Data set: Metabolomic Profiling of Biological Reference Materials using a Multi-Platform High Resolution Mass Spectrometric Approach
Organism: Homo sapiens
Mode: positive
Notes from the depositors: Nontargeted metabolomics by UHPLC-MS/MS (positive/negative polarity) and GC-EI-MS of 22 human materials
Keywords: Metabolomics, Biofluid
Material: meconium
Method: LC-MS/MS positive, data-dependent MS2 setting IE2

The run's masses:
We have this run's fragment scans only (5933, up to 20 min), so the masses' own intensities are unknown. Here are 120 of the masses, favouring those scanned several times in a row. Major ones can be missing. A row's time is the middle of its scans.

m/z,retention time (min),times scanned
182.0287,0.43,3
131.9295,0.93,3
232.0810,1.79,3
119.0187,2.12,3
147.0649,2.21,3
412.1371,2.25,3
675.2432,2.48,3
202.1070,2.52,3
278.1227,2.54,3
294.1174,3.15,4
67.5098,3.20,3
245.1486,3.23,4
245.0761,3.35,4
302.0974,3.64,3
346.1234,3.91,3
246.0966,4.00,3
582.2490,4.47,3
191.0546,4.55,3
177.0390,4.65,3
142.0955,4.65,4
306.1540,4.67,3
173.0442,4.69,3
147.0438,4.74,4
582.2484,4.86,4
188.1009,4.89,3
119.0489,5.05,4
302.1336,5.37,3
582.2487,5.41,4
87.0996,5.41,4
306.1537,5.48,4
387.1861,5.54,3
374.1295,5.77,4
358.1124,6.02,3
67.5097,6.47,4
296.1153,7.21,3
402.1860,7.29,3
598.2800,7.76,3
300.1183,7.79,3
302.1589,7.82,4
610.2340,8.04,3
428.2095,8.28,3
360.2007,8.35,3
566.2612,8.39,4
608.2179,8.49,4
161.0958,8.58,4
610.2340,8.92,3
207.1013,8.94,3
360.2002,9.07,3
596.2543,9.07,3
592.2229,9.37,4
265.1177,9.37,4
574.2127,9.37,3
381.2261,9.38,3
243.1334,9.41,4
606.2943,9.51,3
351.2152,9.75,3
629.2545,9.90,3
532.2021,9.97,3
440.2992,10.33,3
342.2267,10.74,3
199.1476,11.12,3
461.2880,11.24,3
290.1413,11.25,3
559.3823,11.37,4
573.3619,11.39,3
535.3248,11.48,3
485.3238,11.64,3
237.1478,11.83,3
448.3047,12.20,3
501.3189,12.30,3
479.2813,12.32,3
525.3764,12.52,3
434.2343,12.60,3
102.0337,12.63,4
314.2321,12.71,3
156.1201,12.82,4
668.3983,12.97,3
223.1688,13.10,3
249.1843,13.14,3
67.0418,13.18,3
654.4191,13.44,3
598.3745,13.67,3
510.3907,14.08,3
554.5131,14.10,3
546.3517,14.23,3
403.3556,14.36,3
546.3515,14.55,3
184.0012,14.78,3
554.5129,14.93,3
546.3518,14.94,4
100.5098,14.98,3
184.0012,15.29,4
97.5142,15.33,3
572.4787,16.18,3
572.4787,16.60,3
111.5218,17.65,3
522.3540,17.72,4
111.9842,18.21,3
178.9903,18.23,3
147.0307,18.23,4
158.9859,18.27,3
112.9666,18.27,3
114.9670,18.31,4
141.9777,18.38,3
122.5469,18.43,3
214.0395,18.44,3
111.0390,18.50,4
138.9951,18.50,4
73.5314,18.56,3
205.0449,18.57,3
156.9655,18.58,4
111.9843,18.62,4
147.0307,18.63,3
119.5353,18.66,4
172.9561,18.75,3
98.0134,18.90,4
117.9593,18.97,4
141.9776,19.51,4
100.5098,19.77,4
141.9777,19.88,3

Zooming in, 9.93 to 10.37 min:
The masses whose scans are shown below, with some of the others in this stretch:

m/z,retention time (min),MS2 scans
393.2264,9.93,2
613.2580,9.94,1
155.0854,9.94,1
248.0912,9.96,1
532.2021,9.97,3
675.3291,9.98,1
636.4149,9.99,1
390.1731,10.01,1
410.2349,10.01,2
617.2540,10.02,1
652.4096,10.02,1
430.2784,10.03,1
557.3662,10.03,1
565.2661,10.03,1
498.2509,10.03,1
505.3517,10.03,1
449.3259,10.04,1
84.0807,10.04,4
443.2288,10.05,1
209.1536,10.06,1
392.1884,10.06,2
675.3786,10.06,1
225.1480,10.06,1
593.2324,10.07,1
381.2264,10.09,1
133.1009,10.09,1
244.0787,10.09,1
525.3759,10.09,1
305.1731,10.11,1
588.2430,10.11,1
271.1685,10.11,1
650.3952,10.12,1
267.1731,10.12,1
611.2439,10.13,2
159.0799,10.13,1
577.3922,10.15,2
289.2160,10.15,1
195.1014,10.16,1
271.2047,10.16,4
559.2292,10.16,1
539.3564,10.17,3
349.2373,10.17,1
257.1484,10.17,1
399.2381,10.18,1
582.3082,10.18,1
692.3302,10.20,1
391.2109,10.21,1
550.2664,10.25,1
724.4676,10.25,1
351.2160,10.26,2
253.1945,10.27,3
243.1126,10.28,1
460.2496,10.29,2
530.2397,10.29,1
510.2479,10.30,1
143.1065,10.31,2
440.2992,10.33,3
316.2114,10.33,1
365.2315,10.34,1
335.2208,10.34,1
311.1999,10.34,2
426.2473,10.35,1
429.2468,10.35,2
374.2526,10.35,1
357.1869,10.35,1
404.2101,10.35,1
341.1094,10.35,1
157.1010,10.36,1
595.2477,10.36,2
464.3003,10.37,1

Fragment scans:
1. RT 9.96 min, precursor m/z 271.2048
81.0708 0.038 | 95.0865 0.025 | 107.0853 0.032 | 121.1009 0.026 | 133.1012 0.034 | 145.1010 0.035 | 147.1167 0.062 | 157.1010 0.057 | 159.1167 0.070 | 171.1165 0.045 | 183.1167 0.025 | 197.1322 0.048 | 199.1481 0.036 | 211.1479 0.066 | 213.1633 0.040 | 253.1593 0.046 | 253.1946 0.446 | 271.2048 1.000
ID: Composition C19H27O+; not identified further. Confidence 1.00. Class: Steroids and steroid derivatives.
Peaks:
107.0853: C8H11+
121.1009: C9H13+
133.1012: C10H13+
145.1010: C11H13+
147.1167: C11H15+
157.1010: C12H13+
159.1167: C12H15+
171.1165: C13H15+
183.1167: C14H15+ loss of C5H12O
197.1322: C15H17+ loss of C4H10O
199.1481: C15H19+ loss of C4H8O
211.1479: C16H19+ loss of C3H8O
213.1633: C16H21+ loss of C3H6O
253.1946: C19H25+ loss of H2O
271.2048: C19H27O+ (precursor)

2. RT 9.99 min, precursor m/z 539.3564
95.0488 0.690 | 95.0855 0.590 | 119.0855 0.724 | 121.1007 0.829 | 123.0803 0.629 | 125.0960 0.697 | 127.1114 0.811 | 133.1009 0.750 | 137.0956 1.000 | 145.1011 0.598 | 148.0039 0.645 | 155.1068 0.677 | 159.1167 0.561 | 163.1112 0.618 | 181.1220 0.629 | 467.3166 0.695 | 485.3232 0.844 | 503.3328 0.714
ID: Best ion formula, uncertain: C30H51O8+. Another ion of the same compound would help confirm this. Confidence 0.90.
Peaks:
95.0488: C6H7O+
95.0855: C7H11+
119.0855: C9H11+
121.1007: C9H13+
123.0803: C8H11O+
125.0960: C8H13O+
127.1114: C8H15O+
133.1009: C10H13+
137.0956: C9H13O+
145.1011: C11H13+
155.1068: C9H15O2+
159.1167: C12H15+
163.1112: C11H15O+
181.1220: C11H17O2+
467.3166: C30H43O4+

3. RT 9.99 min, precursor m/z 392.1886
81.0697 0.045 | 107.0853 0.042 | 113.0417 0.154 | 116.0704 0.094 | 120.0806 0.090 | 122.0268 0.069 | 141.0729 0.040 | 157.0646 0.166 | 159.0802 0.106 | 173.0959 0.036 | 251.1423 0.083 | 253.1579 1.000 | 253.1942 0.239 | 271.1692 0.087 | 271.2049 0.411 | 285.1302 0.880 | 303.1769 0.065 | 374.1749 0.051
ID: Composition C21H30NO4S+; not identified further. Confidence 0.95. Class: Steroids and steroid derivatives.
Peaks:
81.0697: C6H9+
107.0853: C8H11+
113.0417: C6H9S+
116.0704: C5H10NO2+
120.0806: C8H10N+
122.0268: C3H8NO2S+
141.0729: C8H13S+
157.0646: C11H9O+
159.0802: C11H11O+
251.1423: C18H19O+
253.1579: C18H21O+
253.1942: C19H25+
271.1692: C18H23O2+
271.2049: C19H27O+
285.1302: C18H21OS+
303.1769: C19H27OS+ loss of C2H3NO3

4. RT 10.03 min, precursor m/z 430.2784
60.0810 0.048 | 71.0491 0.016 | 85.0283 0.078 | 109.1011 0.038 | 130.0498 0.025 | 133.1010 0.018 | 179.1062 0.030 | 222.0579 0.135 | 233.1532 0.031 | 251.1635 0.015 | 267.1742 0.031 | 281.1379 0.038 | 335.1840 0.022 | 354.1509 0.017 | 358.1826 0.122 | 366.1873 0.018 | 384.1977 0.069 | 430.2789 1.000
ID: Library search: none. No formula scored well. Low-mass fragments fit 133.1010 C10H13+, 130.0498 C5H8NO3+, 109.1011 C8H13+, 85.0283 C4H5O2+, 71.0491 C4H7O+, 60.0810 C3H10N+.

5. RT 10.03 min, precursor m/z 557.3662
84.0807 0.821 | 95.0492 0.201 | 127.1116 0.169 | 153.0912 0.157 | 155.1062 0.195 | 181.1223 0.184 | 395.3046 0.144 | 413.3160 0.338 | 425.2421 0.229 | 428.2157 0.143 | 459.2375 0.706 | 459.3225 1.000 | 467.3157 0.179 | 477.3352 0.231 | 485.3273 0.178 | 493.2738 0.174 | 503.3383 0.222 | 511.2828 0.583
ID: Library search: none. No formula scored well. Low-mass fragments fit 155.1062 C9H15O2+, 153.0912 C9H13O2+, 127.1116 C8H15O+, 95.0492 C6H7O+, 84.0807 C5H10N+.

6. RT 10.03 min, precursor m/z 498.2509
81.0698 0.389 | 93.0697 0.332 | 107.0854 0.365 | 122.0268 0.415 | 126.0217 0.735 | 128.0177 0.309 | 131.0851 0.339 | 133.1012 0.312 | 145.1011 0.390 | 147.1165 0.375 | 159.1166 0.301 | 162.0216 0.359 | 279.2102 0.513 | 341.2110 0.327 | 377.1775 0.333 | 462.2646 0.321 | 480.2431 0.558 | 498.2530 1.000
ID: Best ion formula, uncertain: C25H40NO7S+. Confidence 0.83.
Peaks:
81.0698: C6H9+
93.0697: C7H9+
107.0854: C8H11+
122.0268: C3H8NO2S+
126.0217: C2H8NO3S+
131.0851: C10H11+
133.1012: C10H13+
145.1011: C11H13+
147.1165: C11H15+
159.1166: C12H15+
162.0216: C5H8NO3S+
279.2102: C21H27+
341.2110: C22H29O3+
377.1775: C21H29O4S+
498.2530: C25H40NO7S+ (precursor)

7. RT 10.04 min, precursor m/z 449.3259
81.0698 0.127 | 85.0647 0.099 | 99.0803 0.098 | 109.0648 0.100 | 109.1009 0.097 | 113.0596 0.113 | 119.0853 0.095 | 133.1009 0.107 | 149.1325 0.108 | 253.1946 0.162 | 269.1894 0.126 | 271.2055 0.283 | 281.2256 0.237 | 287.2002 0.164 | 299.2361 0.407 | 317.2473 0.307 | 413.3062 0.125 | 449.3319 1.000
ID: Best ion formula, uncertain: C27H45O5+. Confidence 0.78.
Peaks:
81.0698: C6H9+
85.0647: C5H9O+
99.0803: C6H11O+
109.0648: C7H9O+
109.1009: C8H13+
113.0596: C6H9O2+
119.0853: C9H11+
133.1009: C10H13+
149.1325: C11H17+
271.2055: C19H27O+
287.2002: C19H27O2+
299.2361: C21H31O+
317.2473: C21H33O2+

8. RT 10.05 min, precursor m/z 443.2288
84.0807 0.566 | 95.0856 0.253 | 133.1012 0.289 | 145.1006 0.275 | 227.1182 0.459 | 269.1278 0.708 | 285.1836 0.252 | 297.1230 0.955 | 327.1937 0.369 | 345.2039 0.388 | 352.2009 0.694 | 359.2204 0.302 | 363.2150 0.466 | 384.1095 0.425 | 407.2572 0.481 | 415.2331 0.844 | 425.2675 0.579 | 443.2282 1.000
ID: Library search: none. Ranked ion formulas (unconfirmed): C23H31N4O5+, score 0.20. Precursor loses CO to 415.2331. Low-mass fragments fit 145.1006 C11H13+, 133.1012 C10H13+, 95.0856 C7H11+, 84.0807 C5H10N+.

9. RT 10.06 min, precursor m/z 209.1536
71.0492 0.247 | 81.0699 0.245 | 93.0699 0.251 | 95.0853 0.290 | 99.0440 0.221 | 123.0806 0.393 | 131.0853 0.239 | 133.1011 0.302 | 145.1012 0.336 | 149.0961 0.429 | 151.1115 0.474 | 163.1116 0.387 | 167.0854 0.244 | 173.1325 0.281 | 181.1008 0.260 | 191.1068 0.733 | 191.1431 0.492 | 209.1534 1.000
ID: Composition C13H21O2+; not identified further. Confidence 1.00.
Possible structures for C13H20O2 [M+H]+ (probability):
CC(=O)C=CC12OC1(C)CCCC2(C)C, p=17%
hydroxy-beta-ionone, CC(=O)C=CC1=C(C)CC(O)CC1(C)C, p=4%
something else, p=79%
Peaks:
71.0492: C4H7O+
81.0699: C6H9+
93.0699: C7H9+
95.0853: C7H11+
99.0440: C5H7O2+
123.0806: C8H11O+ loss of C5H10O
131.0853: C10H11+
133.1011: C10H13+ loss of C3H8O2
145.1012: C11H13+
149.0961: C10H13O+ loss of C3H8O
151.1115: C10H15O+ loss of C3H6O
163.1116: C11H15O+ loss of C2H6O
173.1325: C13H17+ loss of 2 H2O
191.1431: C13H19O+ loss of H2O
209.1534: C13H21O2+ (precursor)

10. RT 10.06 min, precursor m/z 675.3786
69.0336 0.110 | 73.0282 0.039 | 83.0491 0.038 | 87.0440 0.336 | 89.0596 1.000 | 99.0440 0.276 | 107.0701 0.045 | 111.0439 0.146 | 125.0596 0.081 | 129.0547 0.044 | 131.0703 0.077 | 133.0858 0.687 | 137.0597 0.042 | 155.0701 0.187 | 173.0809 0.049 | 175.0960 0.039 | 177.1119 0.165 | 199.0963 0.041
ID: Best ion formula, uncertain: C30H59O16+. Confidence 0.72.
Peaks:
69.0336: C4H5O+
87.0440: C4H7O2+
89.0596: C4H9O2+
99.0440: C5H7O2+
107.0701: C4H11O3+
111.0439: C6H7O2+
125.0596: C7H9O2+
129.0547: C6H9O3+
131.0703: C6H11O3+
133.0858: C6H13O3+
137.0597: C8H9O2+
155.0701: C8H11O3+
173.0809: C8H13O4+
177.1119: C8H17O4+
199.0963: C10H15O4+

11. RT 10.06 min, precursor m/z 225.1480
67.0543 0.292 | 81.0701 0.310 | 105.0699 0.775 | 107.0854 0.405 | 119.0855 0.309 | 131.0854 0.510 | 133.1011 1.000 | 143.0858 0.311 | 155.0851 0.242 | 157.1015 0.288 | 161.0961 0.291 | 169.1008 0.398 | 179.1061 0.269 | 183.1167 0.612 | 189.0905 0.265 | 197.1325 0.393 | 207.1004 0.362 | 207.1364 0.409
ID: C13H21O3+; most likely C13H20O3 as [M+H]+. No structure assigned. Confidence 0.85.
Possible structures for C13H20O3 [M+H]+ (probability):
Methyl jasmonate, CCC=CCC1C(=O)CCC1CC(=O)OC, p=15%
something else, p=85%
Peaks:
67.0543: C5H7+
81.0701: C6H9+
105.0699: C8H9+
107.0854: C8H11+
119.0855: C9H11+
131.0854: C10H11+
133.1011: C10H13+ loss of C3H8O3
143.0858: C11H11+
155.0851: C12H11+
157.1015: C12H13+
161.0961: C11H13O+
179.1061: C11H15O2+ loss of C2H6O

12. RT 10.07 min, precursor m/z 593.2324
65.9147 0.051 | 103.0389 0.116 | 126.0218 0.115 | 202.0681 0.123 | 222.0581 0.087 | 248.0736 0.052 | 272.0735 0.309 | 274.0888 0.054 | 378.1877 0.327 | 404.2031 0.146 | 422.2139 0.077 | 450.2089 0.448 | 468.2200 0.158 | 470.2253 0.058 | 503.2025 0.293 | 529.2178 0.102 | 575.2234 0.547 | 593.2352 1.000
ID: Best ion formula, uncertain: C29H41N2O7S2+. Another ion of the same compound would help confirm this. Confidence 0.72.
Peaks:
103.0389: C4H7O3+
126.0218: C2H8NO3S+
202.0681: C12H12NS+
222.0581: C11H12NO2S+
248.0736: C13H14NO2S+
272.0735: C15H14NO2S+
274.0888: C15H16NO2S+
378.1877: C24H28NOS+
404.2031: C26H30NOS+
422.2139: C26H32NO2S+
450.2089: C27H32NO3S+
468.2200: C27H34NO4S+
470.2253: C23H38N2O4S2+•
503.2025: C26H35N2O4S2+ loss of C3H6O3
529.2178: C28H37N2O4S2+ loss of CH2O2 + H2O
575.2234: C29H39N2O6S2+ loss of H2O
593.2352: C29H41N2O7S2+ (precursor)

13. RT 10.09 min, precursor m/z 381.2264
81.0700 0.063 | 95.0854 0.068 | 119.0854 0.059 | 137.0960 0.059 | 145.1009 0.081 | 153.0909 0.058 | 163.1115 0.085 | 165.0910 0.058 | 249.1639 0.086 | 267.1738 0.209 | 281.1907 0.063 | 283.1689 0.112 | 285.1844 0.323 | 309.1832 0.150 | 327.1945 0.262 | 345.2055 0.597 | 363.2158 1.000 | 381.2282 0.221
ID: Composition C21H33O6+; not identified further. Confidence 1.00. Class: Steroids and steroid derivatives.
Peaks:
81.0700: C6H9+
95.0854: C7H11+
119.0854: C9H11+
137.0960: C9H13O+
145.1009: C11H13+
153.0909: C9H13O2+
163.1115: C11H15O+
165.0910: C10H13O2+
249.1639: C19H21+
267.1738: C19H23O+
281.1907: C20H25O+
283.1689: C19H23O2+
285.1844: C19H25O2+
327.1945: C21H27O3+ loss of 3 H2O
345.2055: C21H29O4+ loss of 2 H2O
363.2158: C21H31O5+ loss of H2O
381.2282: C21H33O6+ (precursor)

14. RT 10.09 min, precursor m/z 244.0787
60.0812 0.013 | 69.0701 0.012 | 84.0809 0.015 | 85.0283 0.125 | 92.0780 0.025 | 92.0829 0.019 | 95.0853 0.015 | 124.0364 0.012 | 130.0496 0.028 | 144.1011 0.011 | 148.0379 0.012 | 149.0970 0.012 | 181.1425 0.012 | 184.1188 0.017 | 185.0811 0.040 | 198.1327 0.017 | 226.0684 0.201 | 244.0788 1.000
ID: Tentatively N-acetylglucosamine, CC(=O)NC1C(O)OC(CO)C(O)C1O or a related isomer (C8H15NO6, [M+Na]+). Confidence 0.53. Class: Organooxygen compounds.
Possible structures for C8H15NO6 [M+Na]+ (probability):
N-acetylglucosamine, CC(=O)NC1C(O)OC(CO)C(O)C1O, p=31%
N-Acetyl-D-Mannosamine, CC(=O)NC(C=O)C(O)C(O)C(O)CO, p=7%
2-ethanimidoyl-6-(hydroxymethyl)oxane-2,3,4,5-tetrol, CC(=N)C1(O)OC(CO)C(O)C(O)C1O, p=4%
CN(C=O)C1C(O)OC(CO)C(O)C1O, p=4%
something else, p=54%
Peaks:
60.0812: C3H10N+
69.0701: C5H9+
84.0809: C5H10N+
85.0283: C4H5O2+
95.0853: C7H11+
124.0364: C4H7NNaO2+
130.0496: C5H8NO3+
226.0684: C8H13NNaO5+ loss of H2O
244.0788: C8H15NNaO6+ (precursor)

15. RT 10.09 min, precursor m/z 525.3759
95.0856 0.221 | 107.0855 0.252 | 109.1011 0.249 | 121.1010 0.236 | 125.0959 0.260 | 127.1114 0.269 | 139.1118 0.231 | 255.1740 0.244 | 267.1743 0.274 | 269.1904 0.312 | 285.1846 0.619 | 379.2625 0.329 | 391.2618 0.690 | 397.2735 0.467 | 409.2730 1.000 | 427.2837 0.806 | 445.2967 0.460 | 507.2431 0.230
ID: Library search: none. No formula scored well. Low-mass fragments fit 139.1118 C9H15O+, 127.1114 C8H15O+, 125.0959 C8H13O+, 121.1010 C9H13+, 109.1011 C8H13+, 107.0855 C8H11+, 95.0856 C7H11+.

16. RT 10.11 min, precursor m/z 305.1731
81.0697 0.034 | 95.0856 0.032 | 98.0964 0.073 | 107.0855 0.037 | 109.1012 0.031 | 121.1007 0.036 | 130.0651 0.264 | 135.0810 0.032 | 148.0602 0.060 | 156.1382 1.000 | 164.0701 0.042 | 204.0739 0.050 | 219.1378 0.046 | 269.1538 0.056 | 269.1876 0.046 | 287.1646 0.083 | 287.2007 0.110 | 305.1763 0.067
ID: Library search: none. No formula scored well. Low-mass fragments fit 156.1382 C9H18NO+, 130.0651 C9H8N+, 98.0964 C6H12N+.

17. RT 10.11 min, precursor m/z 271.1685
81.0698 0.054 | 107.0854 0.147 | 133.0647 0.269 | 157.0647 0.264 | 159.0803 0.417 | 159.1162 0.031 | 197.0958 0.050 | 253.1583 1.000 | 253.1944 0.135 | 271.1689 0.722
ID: Putatively Estrone (C18H22O2, [M+H]+): CC12CCC3c4ccc(O)cc4CCC3C1CCC2=O. Class: Steroids and steroid derivatives.
Peaks:
81.0698: C6H9+
107.0854: C8H11+
133.0647: C9H9O+
157.0647: C11H9O+
159.0803: C11H11O+
197.0958: C14H13O+ loss of C4H10O
253.1583: C18H21O+ loss of H2O
271.1689: C18H23O2+ (precursor)

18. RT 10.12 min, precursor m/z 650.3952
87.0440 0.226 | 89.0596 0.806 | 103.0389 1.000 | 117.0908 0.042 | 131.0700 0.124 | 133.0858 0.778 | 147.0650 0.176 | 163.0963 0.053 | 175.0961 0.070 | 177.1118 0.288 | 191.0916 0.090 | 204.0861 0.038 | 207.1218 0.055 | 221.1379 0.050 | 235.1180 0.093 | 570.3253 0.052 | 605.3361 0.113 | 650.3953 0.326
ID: C28H60NO15+; most likely C28H56O15 as [M+NH4]+. No structure assigned. Confidence 0.98. Class: Carboxylic acids and derivatives.
Possible structures for C28H56O15 [M+NH4]+ (probability):
CCOC(=O)COCCOCCOCCOCCOCCOCCOCCOCCOCCOCCOCCOCCO (in silico), p=6%
COC(=O)CCOCCOCCOCCOCCOCCOCCOCCOCCOCCOCCOCCOCCO, p=4%
something else, p=90%
Peaks:
87.0440: C4H7O2+
89.0596: C4H9O2+
103.0389: C4H7O3+
117.0908: C6H13O2+
131.0700: C6H11O3+
133.0858: C6H13O3+
147.0650: C6H11O4+
163.0963: C7H15O4+
175.0961: C8H15O4+
177.1118: C8H17O4+
191.0916: C8H15O5+
207.1218: C9H19O5+
221.1379: C10H21O5+
235.1180: C10H19O6+
605.3361: C26H53O15+ loss of C2H7N
650.3953: C28H60NO15+ (precursor)

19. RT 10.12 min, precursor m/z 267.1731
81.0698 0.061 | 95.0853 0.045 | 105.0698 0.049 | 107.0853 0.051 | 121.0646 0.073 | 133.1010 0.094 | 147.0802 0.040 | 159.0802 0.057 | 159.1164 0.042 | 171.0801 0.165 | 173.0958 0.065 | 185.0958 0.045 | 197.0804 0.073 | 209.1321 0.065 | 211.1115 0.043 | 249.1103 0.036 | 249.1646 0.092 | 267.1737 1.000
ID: Composition C19H23O+; not identified further. Confidence 1.00.
Peaks:
81.0698: C6H9+
95.0853: C7H11+
105.0698: C8H9+
107.0853: C8H11+
121.0646: C8H9O+
133.1010: C10H13+
147.0802: C10H11O+
159.0802: C11H11O+
159.1164: C12H15+
171.0801: C12H11O+ loss of C7H12
173.0958: C12H13O+ loss of C7H10
185.0958: C13H13O+ loss of C6H10
209.1321: C16H17+ loss of C3H6O
211.1115: C15H15O+ loss of C4H8
267.1737: C19H23O+ (precursor)

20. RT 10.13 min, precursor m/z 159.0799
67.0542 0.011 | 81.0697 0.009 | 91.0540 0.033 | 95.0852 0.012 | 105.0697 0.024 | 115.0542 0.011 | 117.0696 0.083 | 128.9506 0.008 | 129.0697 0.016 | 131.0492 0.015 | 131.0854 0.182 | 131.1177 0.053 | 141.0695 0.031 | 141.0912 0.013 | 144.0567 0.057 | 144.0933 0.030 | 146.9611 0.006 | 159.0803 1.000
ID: Composition C11H11O+; not identified further. Confidence 0.98.
Peaks:
67.0542: C5H7+ loss of C6H4O
91.0540: C7H7+ loss of C4H4O
105.0697: C8H9+ loss of C3H2O
115.0542: C9H7+ loss of C2H4O
117.0696: C9H9+ loss of C2H2O
129.0697: C10H9+ loss of CH2O
131.0492: C9H7O+ loss of C2H4
131.0854: C10H11+ loss of CO
141.0695: C11H9+ loss of H2O
144.0567: C10H8O+•
159.0803: C11H11O+ (precursor)

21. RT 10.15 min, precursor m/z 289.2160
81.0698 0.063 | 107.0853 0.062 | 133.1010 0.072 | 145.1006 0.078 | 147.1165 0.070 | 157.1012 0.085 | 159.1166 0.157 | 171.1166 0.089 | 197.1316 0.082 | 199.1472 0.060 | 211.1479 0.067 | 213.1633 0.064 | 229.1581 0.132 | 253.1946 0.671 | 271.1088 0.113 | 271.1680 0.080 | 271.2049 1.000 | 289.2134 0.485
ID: Composition C19H29O2+; not identified further. Confidence 1.00.
Peaks:
81.0698: C6H9+
107.0853: C8H11+
133.1010: C10H13+
145.1006: C11H13+
147.1165: C11H15+
157.1012: C12H13+
159.1166: C12H15+
171.1166: C13H15+
199.1472: C15H19+ loss of C4H10O2
211.1479: C16H19+
213.1633: C16H21+ loss of C3H8O2
229.1581: C16H21O+ loss of C3H8O
253.1946: C19H25+ loss of 2 H2O
271.2049: C19H27O+ loss of H2O
289.2134: C19H29O2+ (precursor)

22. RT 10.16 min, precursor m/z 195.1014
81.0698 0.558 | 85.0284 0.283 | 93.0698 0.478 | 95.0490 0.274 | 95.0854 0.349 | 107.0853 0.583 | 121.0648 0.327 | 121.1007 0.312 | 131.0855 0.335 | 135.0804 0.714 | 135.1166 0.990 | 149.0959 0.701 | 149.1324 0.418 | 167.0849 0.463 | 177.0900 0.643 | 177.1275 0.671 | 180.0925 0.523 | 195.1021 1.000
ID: Composition C11H15O3+; not identified further. Confidence 1.00.
Peaks:
81.0698: C6H9+
85.0284: C4H5O2+
93.0698: C7H9+
95.0490: C6H7O+
95.0854: C7H11+
107.0853: C8H11+ loss of C3H4O3
121.0648: C8H9O+ loss of C3H6O2
121.1007: C9H13+ loss of C2H2O3
131.0855: C10H11+ loss of CH2O2 + H2O
135.0804: C9H11O+ loss of C2H4O2
149.0959: C10H13O+ loss of CH2O2
177.0900: C11H13O2+ loss of H2O
195.1021: C11H15O3+ (precursor)

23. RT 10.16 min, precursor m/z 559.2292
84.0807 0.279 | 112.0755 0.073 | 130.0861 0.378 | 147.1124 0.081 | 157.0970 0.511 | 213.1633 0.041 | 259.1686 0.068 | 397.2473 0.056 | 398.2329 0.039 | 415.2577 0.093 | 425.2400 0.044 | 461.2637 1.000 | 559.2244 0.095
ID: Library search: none. No formula scored well. Low-mass fragments fit 157.0970 C7H13N2O2+, 147.1124 C6H15N2O2+, 130.0861 C6H12NO2+, 112.0755 C6H10NO+, 84.0807 C5H10N+.

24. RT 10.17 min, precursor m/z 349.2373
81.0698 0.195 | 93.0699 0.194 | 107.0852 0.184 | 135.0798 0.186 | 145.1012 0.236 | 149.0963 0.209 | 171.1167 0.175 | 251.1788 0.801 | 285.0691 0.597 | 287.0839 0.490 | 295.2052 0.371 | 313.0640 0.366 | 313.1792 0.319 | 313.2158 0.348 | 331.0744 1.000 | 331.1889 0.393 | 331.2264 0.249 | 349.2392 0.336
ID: Best ion formula, uncertain: C21H33O4+. Confidence 0.86. Class: Steroids and steroid derivatives.
Possible structures (probability):
Alfadolone, CC12CC(=O)C3C(CCC4CC(O)CCC43C)C1CCC2C(=O)CO as [M+H]+, p=26%
CC(=O)C1(O)CCC2C3CCC4CC(O)CCC4(C)C3C(=O)CC21C as [M+H]+, p=10%
CC12CCC(O)CC1CCC1C2C(O)CC2(C)C1CCC2(O)C(=O)CO as [M+H-H2O]+, p=7%
something else, p=57%
Peaks:
81.0698: C6H9+
93.0699: C7H9+
107.0852: C8H11+
135.0798: C9H11O+
145.1012: C11H13+
149.0963: C10H13O+
171.1167: C13H15+
251.1788: C19H23+
295.2052: C21H27O+ loss of 3 H2O
313.2158: C21H29O2+ loss of 2 H2O
331.2264: C21H31O3+ loss of H2O
349.2392: C21H33O4+ (precursor)

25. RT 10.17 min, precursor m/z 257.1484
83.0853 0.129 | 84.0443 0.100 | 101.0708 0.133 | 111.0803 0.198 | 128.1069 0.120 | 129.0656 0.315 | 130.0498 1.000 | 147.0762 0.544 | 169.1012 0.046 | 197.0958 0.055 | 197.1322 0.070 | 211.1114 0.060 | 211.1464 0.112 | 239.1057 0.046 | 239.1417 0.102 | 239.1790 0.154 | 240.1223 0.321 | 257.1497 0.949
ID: C12H21N2O4+; most likely C12H20N2O4 as [M+H]+. No structure assigned. Confidence 0.71.
Possible structures for C12H20N2O4 [M+H]+ (probability):
N(2)-[(2E)-3-methylhex-2-enoyl]-glutamine, CCCC(C)=CC(=O)NC(CCC(N)=O)C(=O)O, p=17%
5-amino-2-(hept-2-enoylamino)-5-oxopentanoic acid, CCCCC=CC(=O)NC(CCC(N)=O)C(=O)O (in silico), p=6%
something else, p=77%
Peaks:
83.0853: C6H11+
84.0443: C4H6NO+
101.0708: C4H9N2O+
111.0803: C7H11O+
128.1069: C7H14NO+
129.0656: C5H9N2O2+
130.0498: C5H8NO3+
147.0762: C5H11N2O3+
240.1223: C12H18NO4+ loss of NH3
257.1497: C12H21N2O4+ (precursor)

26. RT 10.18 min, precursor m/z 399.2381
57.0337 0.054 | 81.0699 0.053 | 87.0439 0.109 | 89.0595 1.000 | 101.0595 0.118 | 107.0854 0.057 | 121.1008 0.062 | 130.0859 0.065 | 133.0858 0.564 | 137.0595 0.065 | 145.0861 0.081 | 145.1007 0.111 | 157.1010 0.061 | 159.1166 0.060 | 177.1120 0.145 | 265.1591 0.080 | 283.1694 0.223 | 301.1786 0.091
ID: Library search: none. Ranked ion formulas (unconfirmed): C21H35O7+, score 0.28. Low-mass fragments fit 159.1166 C12H15+, 157.1010 C12H13+, 145.1007 C11H13+, 145.0861 C7H13O3+, 133.0858 C6H13O3+, 130.0859 C6H12NO2+, 121.1008 C9H13+, 107.0854 C8H11+, 101.0595 C5H9O2+, 89.0595 C4H9O2+, 87.0439 C4H7O2+, 81.0699 C6H9+, 57.0337 C3H5O+.

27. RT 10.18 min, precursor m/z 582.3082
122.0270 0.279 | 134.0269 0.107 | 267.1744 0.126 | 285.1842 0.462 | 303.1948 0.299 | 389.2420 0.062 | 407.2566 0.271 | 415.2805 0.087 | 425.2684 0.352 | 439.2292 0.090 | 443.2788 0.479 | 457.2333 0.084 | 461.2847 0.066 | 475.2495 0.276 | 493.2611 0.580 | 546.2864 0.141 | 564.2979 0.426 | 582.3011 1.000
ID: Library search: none. No formula scored well. Precursor loses H2O to 564.2979, 2 H2O to 546.2864.

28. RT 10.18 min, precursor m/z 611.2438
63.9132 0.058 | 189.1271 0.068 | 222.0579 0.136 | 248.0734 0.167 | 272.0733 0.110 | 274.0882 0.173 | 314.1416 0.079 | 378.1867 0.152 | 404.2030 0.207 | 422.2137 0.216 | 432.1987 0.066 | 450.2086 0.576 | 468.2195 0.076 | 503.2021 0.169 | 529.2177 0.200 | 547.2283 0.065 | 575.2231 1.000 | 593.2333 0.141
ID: Best ion formula, uncertain: C29H43N2O8S2+. This scan alone may not settle the call. Confidence 0.75.
Peaks:
189.1271: C13H17O+
222.0579: C11H12NO2S+
248.0734: C13H14NO2S+
272.0733: C15H14NO2S+
314.1416: C15H24NO4S+
378.1867: C24H28NOS+
404.2030: C26H30NOS+
422.2137: C26H32NO2S+
432.1987: C27H30NO2S+
450.2086: C27H32NO3S+
468.2195: C27H34NO4S+
503.2021: C26H35N2O4S2+
529.2177: C28H37N2O4S2+
547.2283: C28H39N2O5S2+ loss of CH2O2 + H2O
575.2231: C29H39N2O6S2+ loss of 2 H2O
593.2333: C29H41N2O7S2+ loss of H2O

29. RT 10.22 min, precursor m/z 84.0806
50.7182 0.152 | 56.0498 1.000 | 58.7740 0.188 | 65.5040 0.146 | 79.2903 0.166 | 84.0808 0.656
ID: Composition C5H10N+; not identified further. This scan alone may not settle the call. Confidence 0.98.
Possible structures for C5H9N [M+H]+ (probability):
Pentanenitrile, CCCCC#N, p=11%
2-Methylbutyronitrile, CCC(C)C#N, p=4%
something else, p=85%
Peaks:
56.0498: C3H6N+ loss of C2H4
84.0808: C5H10N+ (precursor)

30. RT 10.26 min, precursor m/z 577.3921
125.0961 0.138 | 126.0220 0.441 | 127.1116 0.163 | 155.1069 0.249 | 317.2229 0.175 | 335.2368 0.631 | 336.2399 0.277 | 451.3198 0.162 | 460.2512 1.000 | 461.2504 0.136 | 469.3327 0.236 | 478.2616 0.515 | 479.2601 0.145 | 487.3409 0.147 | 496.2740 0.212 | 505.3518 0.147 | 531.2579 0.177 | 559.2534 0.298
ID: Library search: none. No formula scored well. Low-mass fragments fit 155.1069 C9H15O2+, 127.1116 C8H15O+, 125.0961 C8H13O+.

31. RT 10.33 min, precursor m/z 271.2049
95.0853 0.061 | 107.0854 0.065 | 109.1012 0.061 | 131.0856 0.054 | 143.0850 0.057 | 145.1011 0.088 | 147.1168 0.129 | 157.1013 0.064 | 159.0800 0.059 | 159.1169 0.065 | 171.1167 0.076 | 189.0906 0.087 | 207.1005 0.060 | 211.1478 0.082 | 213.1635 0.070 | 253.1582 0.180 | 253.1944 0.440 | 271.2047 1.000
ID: Composition C19H27O+; not identified further. Confidence 1.00. Class: Steroids and steroid derivatives.
Peaks:
95.0853: C7H11+
107.0854: C8H11+
109.1012: C8H13+
131.0856: C10H11+
143.0850: C11H11+
145.1011: C11H13+
147.1168: C11H15+
157.1013: C12H13+
159.0800: C11H11O+
159.1169: C12H15+
171.1167: C13H15+
211.1478: C16H19+ loss of C3H8O
213.1635: C16H21+ loss of C3H6O
253.1944: C19H25+ loss of H2O
271.2047: C19H27O+ (precursor)

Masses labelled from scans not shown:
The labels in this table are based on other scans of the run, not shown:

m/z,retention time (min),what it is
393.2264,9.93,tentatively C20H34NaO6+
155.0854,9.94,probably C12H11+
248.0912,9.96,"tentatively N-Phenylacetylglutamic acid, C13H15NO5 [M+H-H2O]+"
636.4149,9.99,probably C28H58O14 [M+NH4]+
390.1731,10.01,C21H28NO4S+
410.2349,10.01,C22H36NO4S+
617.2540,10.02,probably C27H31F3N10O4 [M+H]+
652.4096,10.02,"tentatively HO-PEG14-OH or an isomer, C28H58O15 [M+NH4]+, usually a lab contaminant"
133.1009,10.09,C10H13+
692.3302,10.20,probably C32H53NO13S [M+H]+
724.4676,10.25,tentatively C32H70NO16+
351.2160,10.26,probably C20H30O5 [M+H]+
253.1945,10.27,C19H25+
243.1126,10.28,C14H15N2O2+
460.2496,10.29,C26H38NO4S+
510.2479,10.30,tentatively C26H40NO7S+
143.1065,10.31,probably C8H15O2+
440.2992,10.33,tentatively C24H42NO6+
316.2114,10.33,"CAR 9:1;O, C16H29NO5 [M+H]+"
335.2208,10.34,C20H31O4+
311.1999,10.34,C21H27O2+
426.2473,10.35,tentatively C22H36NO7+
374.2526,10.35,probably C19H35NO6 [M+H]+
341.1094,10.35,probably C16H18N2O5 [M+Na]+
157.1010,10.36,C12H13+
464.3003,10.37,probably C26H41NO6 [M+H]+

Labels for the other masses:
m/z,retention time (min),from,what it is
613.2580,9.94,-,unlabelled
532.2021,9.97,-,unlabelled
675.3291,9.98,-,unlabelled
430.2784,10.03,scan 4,unlabelled
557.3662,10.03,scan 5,unlabelled
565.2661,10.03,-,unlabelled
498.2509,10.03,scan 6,tentatively C25H40NO7S+
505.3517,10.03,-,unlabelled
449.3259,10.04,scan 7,tentatively C27H45O5+
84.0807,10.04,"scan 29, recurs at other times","probably C5H10N+ (perhaps background, or a peak's tail)"
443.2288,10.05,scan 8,unlabelled
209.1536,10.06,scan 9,C13H21O2+
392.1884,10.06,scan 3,C21H30NO4S+
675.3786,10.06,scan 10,tentatively C30H59O16+
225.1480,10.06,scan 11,probably C13H20O3 [M+H]+
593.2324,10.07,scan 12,tentatively C29H41N2O7S2+
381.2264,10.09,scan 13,C21H33O6+
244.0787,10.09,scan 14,"tentatively N-acetylglucosamine or an isomer, C8H15NO6 [M+Na]+"
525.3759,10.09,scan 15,unlabelled
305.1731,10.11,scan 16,unlabelled
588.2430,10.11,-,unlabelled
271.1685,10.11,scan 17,"putatively Estrone, C18H22O2 [M+H]+"
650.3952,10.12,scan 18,probably C28H56O15 [M+NH4]+
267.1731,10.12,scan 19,C19H23O+
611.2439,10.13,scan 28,tentatively C29H43N2O8S2+
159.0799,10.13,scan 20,C11H11O+
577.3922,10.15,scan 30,unlabelled
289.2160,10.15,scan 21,C19H29O2+
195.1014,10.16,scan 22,C11H15O3+
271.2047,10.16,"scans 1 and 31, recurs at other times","C19H27O+ (perhaps background, or a peak's tail)"
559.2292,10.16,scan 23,unlabelled
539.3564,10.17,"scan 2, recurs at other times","tentatively C30H51O8+ (perhaps background, or a peak's tail)"
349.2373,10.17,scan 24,tentatively C21H33O4+
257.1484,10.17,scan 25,probably C12H20N2O4 [M+H]+
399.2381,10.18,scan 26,unlabelled
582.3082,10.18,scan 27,unlabelled
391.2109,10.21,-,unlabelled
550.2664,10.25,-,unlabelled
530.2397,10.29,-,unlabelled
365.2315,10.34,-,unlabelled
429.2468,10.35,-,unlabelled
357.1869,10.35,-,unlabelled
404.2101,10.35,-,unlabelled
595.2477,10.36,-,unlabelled